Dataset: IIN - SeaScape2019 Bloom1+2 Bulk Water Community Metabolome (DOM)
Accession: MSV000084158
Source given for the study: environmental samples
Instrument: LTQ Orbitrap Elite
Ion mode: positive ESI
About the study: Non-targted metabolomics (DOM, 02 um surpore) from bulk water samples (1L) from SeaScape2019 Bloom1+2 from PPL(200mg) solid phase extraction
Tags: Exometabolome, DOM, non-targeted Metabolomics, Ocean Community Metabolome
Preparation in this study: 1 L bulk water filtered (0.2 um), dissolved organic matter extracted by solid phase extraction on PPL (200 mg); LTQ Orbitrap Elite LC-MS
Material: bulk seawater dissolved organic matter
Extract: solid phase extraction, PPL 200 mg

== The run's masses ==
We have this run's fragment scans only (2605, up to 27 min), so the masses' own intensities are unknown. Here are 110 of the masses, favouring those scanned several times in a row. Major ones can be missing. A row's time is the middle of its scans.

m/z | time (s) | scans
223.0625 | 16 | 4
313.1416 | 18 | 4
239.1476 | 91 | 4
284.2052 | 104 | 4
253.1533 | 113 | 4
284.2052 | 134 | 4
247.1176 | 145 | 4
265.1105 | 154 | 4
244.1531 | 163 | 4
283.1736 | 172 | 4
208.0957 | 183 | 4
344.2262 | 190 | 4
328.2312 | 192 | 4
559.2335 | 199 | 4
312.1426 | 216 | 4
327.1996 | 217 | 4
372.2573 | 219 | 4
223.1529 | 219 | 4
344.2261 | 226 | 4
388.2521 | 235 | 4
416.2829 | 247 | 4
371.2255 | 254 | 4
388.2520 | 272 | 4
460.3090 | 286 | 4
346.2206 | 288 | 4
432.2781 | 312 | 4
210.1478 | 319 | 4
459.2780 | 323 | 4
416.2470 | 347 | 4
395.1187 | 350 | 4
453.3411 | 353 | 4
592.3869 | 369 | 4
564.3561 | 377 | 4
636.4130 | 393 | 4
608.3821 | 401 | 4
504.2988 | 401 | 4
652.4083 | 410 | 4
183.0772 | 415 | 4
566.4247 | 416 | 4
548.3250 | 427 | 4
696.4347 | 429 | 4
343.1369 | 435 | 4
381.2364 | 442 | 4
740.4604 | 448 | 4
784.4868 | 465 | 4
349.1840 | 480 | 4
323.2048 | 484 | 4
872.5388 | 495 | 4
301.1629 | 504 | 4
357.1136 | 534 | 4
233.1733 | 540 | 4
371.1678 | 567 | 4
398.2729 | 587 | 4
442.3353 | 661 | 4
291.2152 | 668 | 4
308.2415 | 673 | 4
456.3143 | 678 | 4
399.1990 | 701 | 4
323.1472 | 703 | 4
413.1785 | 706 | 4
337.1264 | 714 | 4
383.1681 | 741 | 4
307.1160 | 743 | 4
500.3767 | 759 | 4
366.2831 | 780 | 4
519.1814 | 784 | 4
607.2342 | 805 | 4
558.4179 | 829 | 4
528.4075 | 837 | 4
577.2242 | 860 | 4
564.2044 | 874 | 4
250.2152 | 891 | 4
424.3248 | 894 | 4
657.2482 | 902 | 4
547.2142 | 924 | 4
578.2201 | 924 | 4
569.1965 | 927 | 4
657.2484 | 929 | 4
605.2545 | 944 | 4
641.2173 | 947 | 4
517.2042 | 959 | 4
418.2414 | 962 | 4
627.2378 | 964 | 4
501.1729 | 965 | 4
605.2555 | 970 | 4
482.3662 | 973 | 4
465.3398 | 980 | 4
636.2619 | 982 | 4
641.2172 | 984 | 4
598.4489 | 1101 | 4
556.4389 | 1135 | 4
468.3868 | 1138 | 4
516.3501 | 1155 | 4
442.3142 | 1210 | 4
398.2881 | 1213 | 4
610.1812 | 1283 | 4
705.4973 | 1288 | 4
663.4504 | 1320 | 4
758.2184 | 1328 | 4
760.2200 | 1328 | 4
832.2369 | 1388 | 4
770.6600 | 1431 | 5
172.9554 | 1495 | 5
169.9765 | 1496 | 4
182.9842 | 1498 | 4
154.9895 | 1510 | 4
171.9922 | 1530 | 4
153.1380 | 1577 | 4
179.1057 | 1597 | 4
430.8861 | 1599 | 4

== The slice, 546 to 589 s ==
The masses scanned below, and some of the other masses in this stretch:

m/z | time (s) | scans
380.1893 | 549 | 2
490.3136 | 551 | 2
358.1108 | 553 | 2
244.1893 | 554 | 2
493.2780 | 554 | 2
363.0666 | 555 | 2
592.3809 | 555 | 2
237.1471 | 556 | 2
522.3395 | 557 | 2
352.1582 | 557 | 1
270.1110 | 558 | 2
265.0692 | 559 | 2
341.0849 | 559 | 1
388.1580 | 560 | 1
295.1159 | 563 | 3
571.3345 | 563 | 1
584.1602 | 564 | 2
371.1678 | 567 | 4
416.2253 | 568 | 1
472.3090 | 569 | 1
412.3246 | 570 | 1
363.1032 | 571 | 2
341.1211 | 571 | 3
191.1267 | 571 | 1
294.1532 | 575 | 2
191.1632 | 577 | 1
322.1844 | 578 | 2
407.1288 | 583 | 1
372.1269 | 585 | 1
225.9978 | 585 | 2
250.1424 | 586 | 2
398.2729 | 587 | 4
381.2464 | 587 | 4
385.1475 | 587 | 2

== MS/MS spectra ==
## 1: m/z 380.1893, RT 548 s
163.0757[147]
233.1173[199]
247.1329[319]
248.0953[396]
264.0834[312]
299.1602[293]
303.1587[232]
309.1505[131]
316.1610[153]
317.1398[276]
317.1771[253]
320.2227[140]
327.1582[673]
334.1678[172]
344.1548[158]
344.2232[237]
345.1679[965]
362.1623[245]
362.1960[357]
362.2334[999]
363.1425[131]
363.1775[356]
Ion formula probably C16H30NO9+. This ion alone may not settle the call.

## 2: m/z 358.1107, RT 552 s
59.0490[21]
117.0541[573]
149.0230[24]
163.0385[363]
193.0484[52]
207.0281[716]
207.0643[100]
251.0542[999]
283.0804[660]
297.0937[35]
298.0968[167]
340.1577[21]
Ion C15H20NO9+, likely [M+NH4]+ of C15H16O9; structure open. Estimated probability 0.90. Likely class: Benzene and substituted derivatives.
Assigned peaks: m/z 283.0804 C13H15O7+ (C2H5NO2 lost); m/z 251.0542 C12H11O6+ (C3H9NO3 lost); m/z 207.0643 C11H11O4+ (C4H9NO5 lost); m/z 207.0281 C10H7O5+ (C5H13NO4 lost); m/z 193.0484 C10H9O4+ (C5H11NO5 lost); m/z 163.0385 C9H7O3+ (C6H13NO6 lost); m/z 117.0541 C5H9O3+

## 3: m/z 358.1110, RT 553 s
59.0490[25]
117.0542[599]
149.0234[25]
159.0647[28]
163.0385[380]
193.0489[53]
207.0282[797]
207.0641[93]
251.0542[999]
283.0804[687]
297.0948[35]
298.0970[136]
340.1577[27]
Ion C15H20NO9+, likely [M+NH4]+ of C15H16O9; structure open. Estimated probability 0.90. Likely class: Benzene and substituted derivatives.
Assigned peaks: m/z 283.0804 C13H15O7+ (C2H5NO2 lost); m/z 251.0542 C12H11O6+ (C3H9NO3 lost); m/z 207.0641 C11H11O4+ (C4H9NO5 lost); m/z 207.0282 C10H7O5+ (C5H13NO4 lost); m/z 193.0489 C10H9O4+ (C5H11NO5 lost); m/z 163.0385 C9H7O3+ (C6H13NO6 lost); m/z 117.0542 C5H9O3+

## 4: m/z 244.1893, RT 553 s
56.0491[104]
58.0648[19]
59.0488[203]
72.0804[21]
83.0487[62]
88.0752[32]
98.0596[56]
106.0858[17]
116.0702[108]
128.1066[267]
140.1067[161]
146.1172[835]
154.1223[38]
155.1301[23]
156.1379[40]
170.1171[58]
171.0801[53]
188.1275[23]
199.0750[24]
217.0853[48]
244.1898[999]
Tentatively CC(C)(O)CON1C(C)(C)CC(=O)CC1(C)C (C13H25NO3, [M+H]+). Estimated probability 0.63.
Assigned peaks: m/z 244.1898 C13H26NO3+ (precursor); m/z 170.1171 C9H16NO2+ (C4H10O lost); m/z 156.1379 C9H18NO+ (C4H8O2 lost); m/z 154.1223 C9H16NO+ (C4H10O2 lost); m/z 146.1172 C7H16NO2+ (C6H10O lost); m/z 140.1067 C8H14NO+ (C5H12O2 lost); m/z 128.1066 C7H14NO+ (C6H12O2 lost); m/z 116.0702 C5H10NO2+ (C8H16O lost); m/z 98.0596 C5H8NO+ (C8H18O2 lost); m/z 83.0487 C5H7O+ (C8H19NO2 lost); m/z 59.0488 C3H7O+ (C10H19NO2 lost); m/z 56.0491 C3H6N+ (C10H20O3 lost)
Chance of each structure for C13H25NO3 [M+H]+: CC(C)(O)CON1C(C)(C)CC(=O)CC1(C)C, p=63%; CC(C)(O)CON1CCC(=O)C(C)(C)C1(C)C, p=7%; other, p=30%

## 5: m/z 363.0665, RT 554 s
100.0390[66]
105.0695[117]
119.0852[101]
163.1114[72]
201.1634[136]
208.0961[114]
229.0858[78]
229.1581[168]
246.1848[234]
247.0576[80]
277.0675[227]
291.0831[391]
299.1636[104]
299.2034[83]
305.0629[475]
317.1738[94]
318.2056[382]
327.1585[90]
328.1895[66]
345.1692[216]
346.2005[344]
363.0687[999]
Comes out with scan 2, and the two masses fit one molecule, C15H16O9, as [M+NH4]+ there and [M+Na]+ here. That would make the ion C15H16NaO9+.

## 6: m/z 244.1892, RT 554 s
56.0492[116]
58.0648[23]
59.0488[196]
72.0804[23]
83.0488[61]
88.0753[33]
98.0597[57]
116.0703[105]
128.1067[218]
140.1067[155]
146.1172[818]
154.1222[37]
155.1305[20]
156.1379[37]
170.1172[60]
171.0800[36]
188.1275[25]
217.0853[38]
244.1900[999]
Tentatively CC(C)(O)CON1C(C)(C)CC(=O)CC1(C)C (C13H25NO3, [M+H]+). Estimated probability 0.63.
Assigned peaks: m/z 244.1900 C13H26NO3+ (precursor); m/z 170.1172 C9H16NO2+ (C4H10O lost); m/z 156.1379 C9H18NO+ (C4H8O2 lost); m/z 154.1222 C9H16NO+ (C4H10O2 lost); m/z 146.1172 C7H16NO2+ (C6H10O lost); m/z 140.1067 C8H14NO+ (C5H12O2 lost); m/z 128.1067 C7H14NO+ (C6H12O2 lost); m/z 116.0703 C5H10NO2+ (C8H16O lost); m/z 98.0597 C5H8NO+ (C8H18O2 lost); m/z 88.0753 C4H10NO+ (C9H16O2 lost); m/z 83.0488 C5H7O+ (C8H19NO2 lost); m/z 59.0488 C3H7O+ (C10H19NO2 lost); m/z 56.0492 C3H6N+ (C10H20O3 lost)
Chance of each structure for C13H25NO3 [M+H]+: CC(C)(O)CON1C(C)(C)CC(=O)CC1(C)C, p=63%; CC(C)(O)CON1CCC(=O)C(C)(C)C1(C)C, p=7%; other, p=30%

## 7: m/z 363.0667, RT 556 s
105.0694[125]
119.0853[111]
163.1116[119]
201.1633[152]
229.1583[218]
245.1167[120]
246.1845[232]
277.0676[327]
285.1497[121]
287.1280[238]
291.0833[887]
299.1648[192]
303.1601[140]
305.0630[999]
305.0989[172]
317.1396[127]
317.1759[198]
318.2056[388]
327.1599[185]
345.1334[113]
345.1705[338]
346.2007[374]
Appears at about the same time as scan 2, and together they fit one molecule, C15H16O9, as [M+NH4]+ there and [M+Na]+ here. So this ion is probably C15H16NaO9+.

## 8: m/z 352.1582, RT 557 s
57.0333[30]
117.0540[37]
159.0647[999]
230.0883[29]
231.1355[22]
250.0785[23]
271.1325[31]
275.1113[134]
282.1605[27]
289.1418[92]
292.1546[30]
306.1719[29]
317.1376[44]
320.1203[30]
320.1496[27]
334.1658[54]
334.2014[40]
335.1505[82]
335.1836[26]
[M+NH4]+ of C14H22O9; a weak lead is [2-acetyloxy-3-(2,3-diacetyloxypropoxy)propyl] acetate, CC(=O)OCC(COCC(COC(C)=O)OC(C)=O)OC(C)=O or something close to it. Estimated probability 0.51.
Assigned peaks: m/z 275.1113 C12H19O7+ (C2H7NO2 lost); m/z 159.0647 C7H11O4+ (C7H15NO5 lost)
Chance of each structure for C14H22O9 [M+NH4]+: [2-acetyloxy-3-(2,3-diacetyloxypropoxy)propyl] acetate, CC(=O)OCC(COCC(COC(C)=O)OC(C)=O)OC(C)=O, p=34%; CC(=O)OCC(COC(C)=O)OC(COC(C)=O)COC(C)=O, p=17%; CC(=O)OCC(COC(C)=O)OCC(COC(C)=O)OC(C)=O, p=7%; other, p=42%

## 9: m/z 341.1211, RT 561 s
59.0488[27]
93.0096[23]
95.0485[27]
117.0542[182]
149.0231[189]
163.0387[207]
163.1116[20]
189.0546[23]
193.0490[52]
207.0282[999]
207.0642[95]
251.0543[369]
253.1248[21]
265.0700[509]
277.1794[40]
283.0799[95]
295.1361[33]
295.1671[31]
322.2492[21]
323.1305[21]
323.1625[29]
Ion C16H21O8+, likely [M+H]+ of C16H20O8; structure open. Estimated probability 0.80.
Assigned peaks: m/z 283.0799 C13H15O7+ (C3H6O lost); m/z 265.0700 C13H13O6+ (C3H8O2 lost); m/z 251.0543 C12H11O6+ (C4H10O2 lost); m/z 207.0642 C11H11O4+ (C5H10O4 lost); m/z 207.0282 C10H7O5+ (C6H14O3 lost); m/z 193.0490 C10H9O4+ (C6H12O4 lost); m/z 163.0387 C9H7O3+ (C7H14O5 lost); m/z 149.0231 C8H5O3+ (C8H16O5 lost); m/z 117.0542 C5H9O3+

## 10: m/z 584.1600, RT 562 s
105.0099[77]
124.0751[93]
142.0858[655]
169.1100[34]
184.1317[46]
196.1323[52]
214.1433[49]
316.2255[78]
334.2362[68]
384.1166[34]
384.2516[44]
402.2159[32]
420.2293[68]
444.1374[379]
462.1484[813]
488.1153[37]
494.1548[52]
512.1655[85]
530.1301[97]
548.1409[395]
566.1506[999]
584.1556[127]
Neutral losses: H2O to 566.1506, 2 H2O to 548.1409. Small ions: 142.0858 C7H12NO2+, 124.0751 C7H10NO+.

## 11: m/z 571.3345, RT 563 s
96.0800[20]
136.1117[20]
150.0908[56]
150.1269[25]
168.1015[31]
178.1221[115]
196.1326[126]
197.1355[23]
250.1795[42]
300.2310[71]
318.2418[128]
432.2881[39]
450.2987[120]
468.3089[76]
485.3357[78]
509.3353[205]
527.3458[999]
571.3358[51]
Ion C32H47N2O7+, likely [M+H]+ of C32H46N2O7; structure open. Estimated probability 0.87.
Assigned peaks: m/z 571.3358 C32H47N2O7+ (precursor); m/z 527.3458 C31H47N2O5+ (CO2 lost); m/z 509.3353 C31H45N2O4+ (CH2O3 lost); m/z 485.3357 C29H45N2O4+ (C3H2O3 lost); m/z 468.3089 C29H42NO4+ (C3H5NO3 lost); m/z 450.2987 C29H40NO3+ (C3H7NO4 lost); m/z 318.2418 C20H32NO2+; m/z 300.2310 C20H30NO+; m/z 250.1795 C15H24NO2+; m/z 196.1326 C11H18NO2+; m/z 178.1221 C11H16NO+; m/z 150.0908 C9H12NO+

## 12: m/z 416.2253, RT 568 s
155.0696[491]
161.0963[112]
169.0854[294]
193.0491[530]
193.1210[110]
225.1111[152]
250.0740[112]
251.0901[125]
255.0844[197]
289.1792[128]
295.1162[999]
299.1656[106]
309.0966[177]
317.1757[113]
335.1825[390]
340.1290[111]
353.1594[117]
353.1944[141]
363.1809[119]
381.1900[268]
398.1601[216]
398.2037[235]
Ion C20H34NO8+, likely [M+NH4]+ of C20H30O8; structure open.

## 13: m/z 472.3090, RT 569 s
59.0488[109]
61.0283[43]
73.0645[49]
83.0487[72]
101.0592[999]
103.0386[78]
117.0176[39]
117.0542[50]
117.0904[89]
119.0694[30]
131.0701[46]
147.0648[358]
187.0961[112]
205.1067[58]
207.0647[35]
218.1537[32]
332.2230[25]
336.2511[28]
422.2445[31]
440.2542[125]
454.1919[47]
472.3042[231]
Ion formula probably C21H46NO10+. This spectrum alone may not be enough to confirm it. Estimated probability 0.63.
Assigned peaks: m/z 205.1067 C9H17O5+; m/z 187.0961 C9H15O4+; m/z 147.0648 C6H11O4+; m/z 131.0701 C6H11O3+; m/z 117.0904 C6H13O2+; m/z 117.0542 C5H9O3+; m/z 103.0386 C4H7O3+; m/z 101.0592 C5H9O2+; m/z 83.0487 C5H7O+; m/z 73.0645 C4H9O+; m/z 61.0283 C2H5O2+; m/z 59.0488 C3H7O+
Chance of each structure: CCCCOCCOCCOCCOCCOCCOCCOCCOCC(=O)OC as [M+NH4]+, p=13%; COCCOCCOCCOCCOCCOCCOCCOCC(=O)OC(C)(C)C as [M+NH4]+, p=7%; COCCOCCOCCOCCOCCOCCOCCOCCOCCOCCN as [M+H]+, p=3%; other, p=77%

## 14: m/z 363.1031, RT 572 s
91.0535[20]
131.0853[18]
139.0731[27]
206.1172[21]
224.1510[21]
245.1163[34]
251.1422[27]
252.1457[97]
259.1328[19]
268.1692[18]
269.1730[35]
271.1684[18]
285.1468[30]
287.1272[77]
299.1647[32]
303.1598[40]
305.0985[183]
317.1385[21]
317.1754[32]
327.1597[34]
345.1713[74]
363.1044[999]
Appears at about the same time as scan 9, and the two masses fit one molecule, C16H20O8, as [M+H]+ there and [M+Na]+ here. So this ion is probably C16H20NaO8+.

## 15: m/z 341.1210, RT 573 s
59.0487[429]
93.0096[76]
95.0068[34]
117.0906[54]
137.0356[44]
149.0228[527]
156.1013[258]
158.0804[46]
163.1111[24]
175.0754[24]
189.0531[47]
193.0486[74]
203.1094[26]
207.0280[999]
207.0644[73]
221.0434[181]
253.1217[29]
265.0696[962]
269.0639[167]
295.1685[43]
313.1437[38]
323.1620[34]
Ion C16H21O8+, likely [M+H]+ of C16H20O8; structure open. Estimated probability 0.83.
Assigned peaks: m/z 269.0639 C12H13O7+ (C4H8O lost); m/z 265.0696 C13H13O6+ (C3H8O2 lost); m/z 221.0434 C11H9O5+ (C5H12O3 lost); m/z 207.0644 C11H11O4+ (C5H10O4 lost); m/z 207.0280 C10H7O5+ (C6H14O3 lost); m/z 193.0486 C10H9O4+ (C6H12O4 lost); m/z 189.0531 C11H9O3+ (C5H12O5 lost); m/z 149.0228 C8H5O3+ (C8H16O5 lost); m/z 117.0906 C6H13O2+; m/z 59.0487 C3H7O+

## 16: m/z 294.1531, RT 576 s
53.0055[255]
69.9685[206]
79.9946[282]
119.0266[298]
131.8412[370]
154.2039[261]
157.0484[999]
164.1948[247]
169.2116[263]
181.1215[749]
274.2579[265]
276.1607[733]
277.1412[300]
Ion formula probably C12H24NO7+.

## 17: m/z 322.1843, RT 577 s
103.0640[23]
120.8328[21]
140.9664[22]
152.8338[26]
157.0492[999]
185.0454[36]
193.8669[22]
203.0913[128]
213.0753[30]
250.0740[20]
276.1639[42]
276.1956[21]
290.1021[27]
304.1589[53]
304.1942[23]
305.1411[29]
Ion C14H28NO7+, likely [M+NH4]+ of C14H24O7; structure open. This scan alone may not settle the call. Estimated probability 0.89.
Assigned peaks: m/z 203.0913 C9H15O5+ (C5H13NO2 lost); m/z 157.0492 C7H9O4+

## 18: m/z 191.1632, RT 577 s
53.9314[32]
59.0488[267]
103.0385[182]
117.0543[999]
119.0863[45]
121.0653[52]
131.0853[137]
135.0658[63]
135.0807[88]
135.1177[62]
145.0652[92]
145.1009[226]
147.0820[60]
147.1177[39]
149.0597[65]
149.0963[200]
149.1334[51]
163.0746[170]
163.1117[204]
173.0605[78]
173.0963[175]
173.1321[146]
Ion formula probably C10H23O3+. This spectrum alone may not be enough to confirm it.

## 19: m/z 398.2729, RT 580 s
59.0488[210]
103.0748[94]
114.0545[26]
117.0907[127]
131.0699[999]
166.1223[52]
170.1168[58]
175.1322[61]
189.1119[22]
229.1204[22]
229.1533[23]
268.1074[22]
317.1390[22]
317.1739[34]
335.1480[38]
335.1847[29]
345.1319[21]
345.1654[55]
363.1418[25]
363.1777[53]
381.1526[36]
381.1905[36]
Ion C18H40NO8+, likely [M+NH4]+ of C18H36O8; structure open. Estimated probability 0.89. Likely class: Organooxygen compounds.
Assigned peaks: m/z 175.1322 C9H19O3+; m/z 170.1168 C9H16NO2+; m/z 166.1223 C10H16NO+; m/z 131.0699 C6H11O3+; m/z 117.0907 C6H13O2+; m/z 103.0748 C5H11O2+; m/z 59.0488 C3H7O+
Chance of each structure for C18H36O8 [M+NH4]+: CC(O)COC(C)COC(C)COC(C)COC(C)COC(C)C(=O)O (in silico), p=14%; CC(O)COC(C)COC(C)COC(C)C(=O)OC(C)COC(C)CO, p=5%; other, p=81%

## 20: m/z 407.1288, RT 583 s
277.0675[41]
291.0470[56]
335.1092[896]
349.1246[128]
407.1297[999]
Ion C18H24NaO9+, likely [M+Na]+ of C18H24O9; structure open. Estimated probability 0.75.
Assigned peaks: m/z 407.1297 C18H24NaO9+ (precursor); m/z 349.1246 C16H22NaO7+ (C2H2O2 lost); m/z 335.1092 C15H20NaO7+ (C3H4O2 lost); m/z 291.0470 C12H12NaO7+ (C6H12O2 lost); m/z 277.0675 C12H14NaO6+ (C6H10O3 lost)

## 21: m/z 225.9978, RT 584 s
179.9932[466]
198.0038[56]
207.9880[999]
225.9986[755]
Likely 2-(1,3-benzothiazol-2-ylsulfanyl)acetic acid, O=C(O)CSc1nc2ccccc2s1 (C9H7NO2S2, [M+H]+). Estimated probability 0.79. Likely class: Benzothiazoles.
Assigned peaks: m/z 225.9986 C9H8NO2S2+ (precursor); m/z 207.9880 C9H6NOS2+ (H2O lost); m/z 198.0038 C8H8NOS2+ (CO lost); m/z 179.9932 C8H6NS2+ (CH2O2 lost)
Chance of each structure for C9H7NO2S2 [M+H]+: 2-(1,3-benzothiazol-2-ylsulfanyl)acetic acid, O=C(O)CSc1nc2ccccc2s1, p=79%; other, p=21%

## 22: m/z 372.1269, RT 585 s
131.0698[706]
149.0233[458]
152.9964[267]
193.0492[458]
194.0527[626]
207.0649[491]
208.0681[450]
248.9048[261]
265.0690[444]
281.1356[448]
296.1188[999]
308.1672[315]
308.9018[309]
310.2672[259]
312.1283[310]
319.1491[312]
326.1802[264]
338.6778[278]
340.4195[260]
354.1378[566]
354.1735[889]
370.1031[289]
Small ions: 131.0698 C6H11O3+.

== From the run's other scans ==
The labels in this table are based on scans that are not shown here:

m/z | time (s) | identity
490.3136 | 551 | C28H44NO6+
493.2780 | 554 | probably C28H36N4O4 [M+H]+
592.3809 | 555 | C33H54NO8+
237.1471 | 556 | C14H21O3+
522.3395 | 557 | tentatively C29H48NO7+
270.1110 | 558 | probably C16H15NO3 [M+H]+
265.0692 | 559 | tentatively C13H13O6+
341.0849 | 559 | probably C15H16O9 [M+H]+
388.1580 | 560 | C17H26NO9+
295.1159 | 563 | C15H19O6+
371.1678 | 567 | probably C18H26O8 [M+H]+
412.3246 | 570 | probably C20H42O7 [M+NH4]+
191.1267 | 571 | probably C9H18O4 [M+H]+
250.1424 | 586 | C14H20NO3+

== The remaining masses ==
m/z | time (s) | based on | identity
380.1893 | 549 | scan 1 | tentatively C16H30NO9+
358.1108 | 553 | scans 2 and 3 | probably C15H16O9 [M+NH4]+
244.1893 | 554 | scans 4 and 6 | tentatively CC(C)(O)CON1C(C)(C)CC(=O)CC1(C)C, C13H25NO3 [M+H]+, usually a lab contaminant
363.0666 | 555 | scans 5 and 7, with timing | probably [M+Na]+ of the molecule that gives 358.1108 (C15H16O9)
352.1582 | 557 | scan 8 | tentatively [2-acetyloxy-3-(2,3-diacetyloxypropoxy)propyl] acetate or an isomer, C14H22O9 [M+NH4]+
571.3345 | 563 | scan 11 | probably C32H46N2O7 [M+H]+
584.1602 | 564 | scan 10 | no label
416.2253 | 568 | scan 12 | probably C20H30O8 [M+NH4]+
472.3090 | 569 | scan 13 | tentatively C21H46NO10+
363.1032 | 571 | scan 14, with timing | probably [M+Na]+ of the molecule that gives 341.1211 (C16H20O8)
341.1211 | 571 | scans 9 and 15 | probably C16H20O8 [M+H]+
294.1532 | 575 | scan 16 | tentatively C12H24NO7+
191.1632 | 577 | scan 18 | tentatively C10H23O3+
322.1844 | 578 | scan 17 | probably C14H24O7 [M+NH4]+
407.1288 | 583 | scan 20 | probably C18H24O9 [M+Na]+
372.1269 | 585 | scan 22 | no label
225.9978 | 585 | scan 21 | likely 2-(1,3-benzothiazol-2-ylsulfanyl)acetic acid, C9H7NO2S2 [M+H]+, usually a lab contaminant
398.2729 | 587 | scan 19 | probably C18H36O8 [M+NH4]+
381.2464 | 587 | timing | probably [M+H]+ of the molecule that gives 398.2729 (C18H36O8)
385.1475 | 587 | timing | probably [M+H]+ of the molecule that gives 407.1288 (C18H24O9)

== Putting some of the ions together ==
- At 553 s, 2 masses probably come from one molecule, C15H16O9: 358.1108 [M+NH4]+ and 363.0666 [M+Na]+.
- At 571 s, 2 masses probably come from one molecule, C16H20O8: 341.1211 [M+H]+ and 363.1032 [M+Na]+.
- At 583 s, 2 masses probably come from one molecule, C18H24O9: 407.1288 [M+Na]+ and 385.1475 [M+H]+.
- At 587 s, 2 masses probably come from one molecule, C18H36O8: 398.2729 [M+NH4]+ and 381.2464 [M+H]+.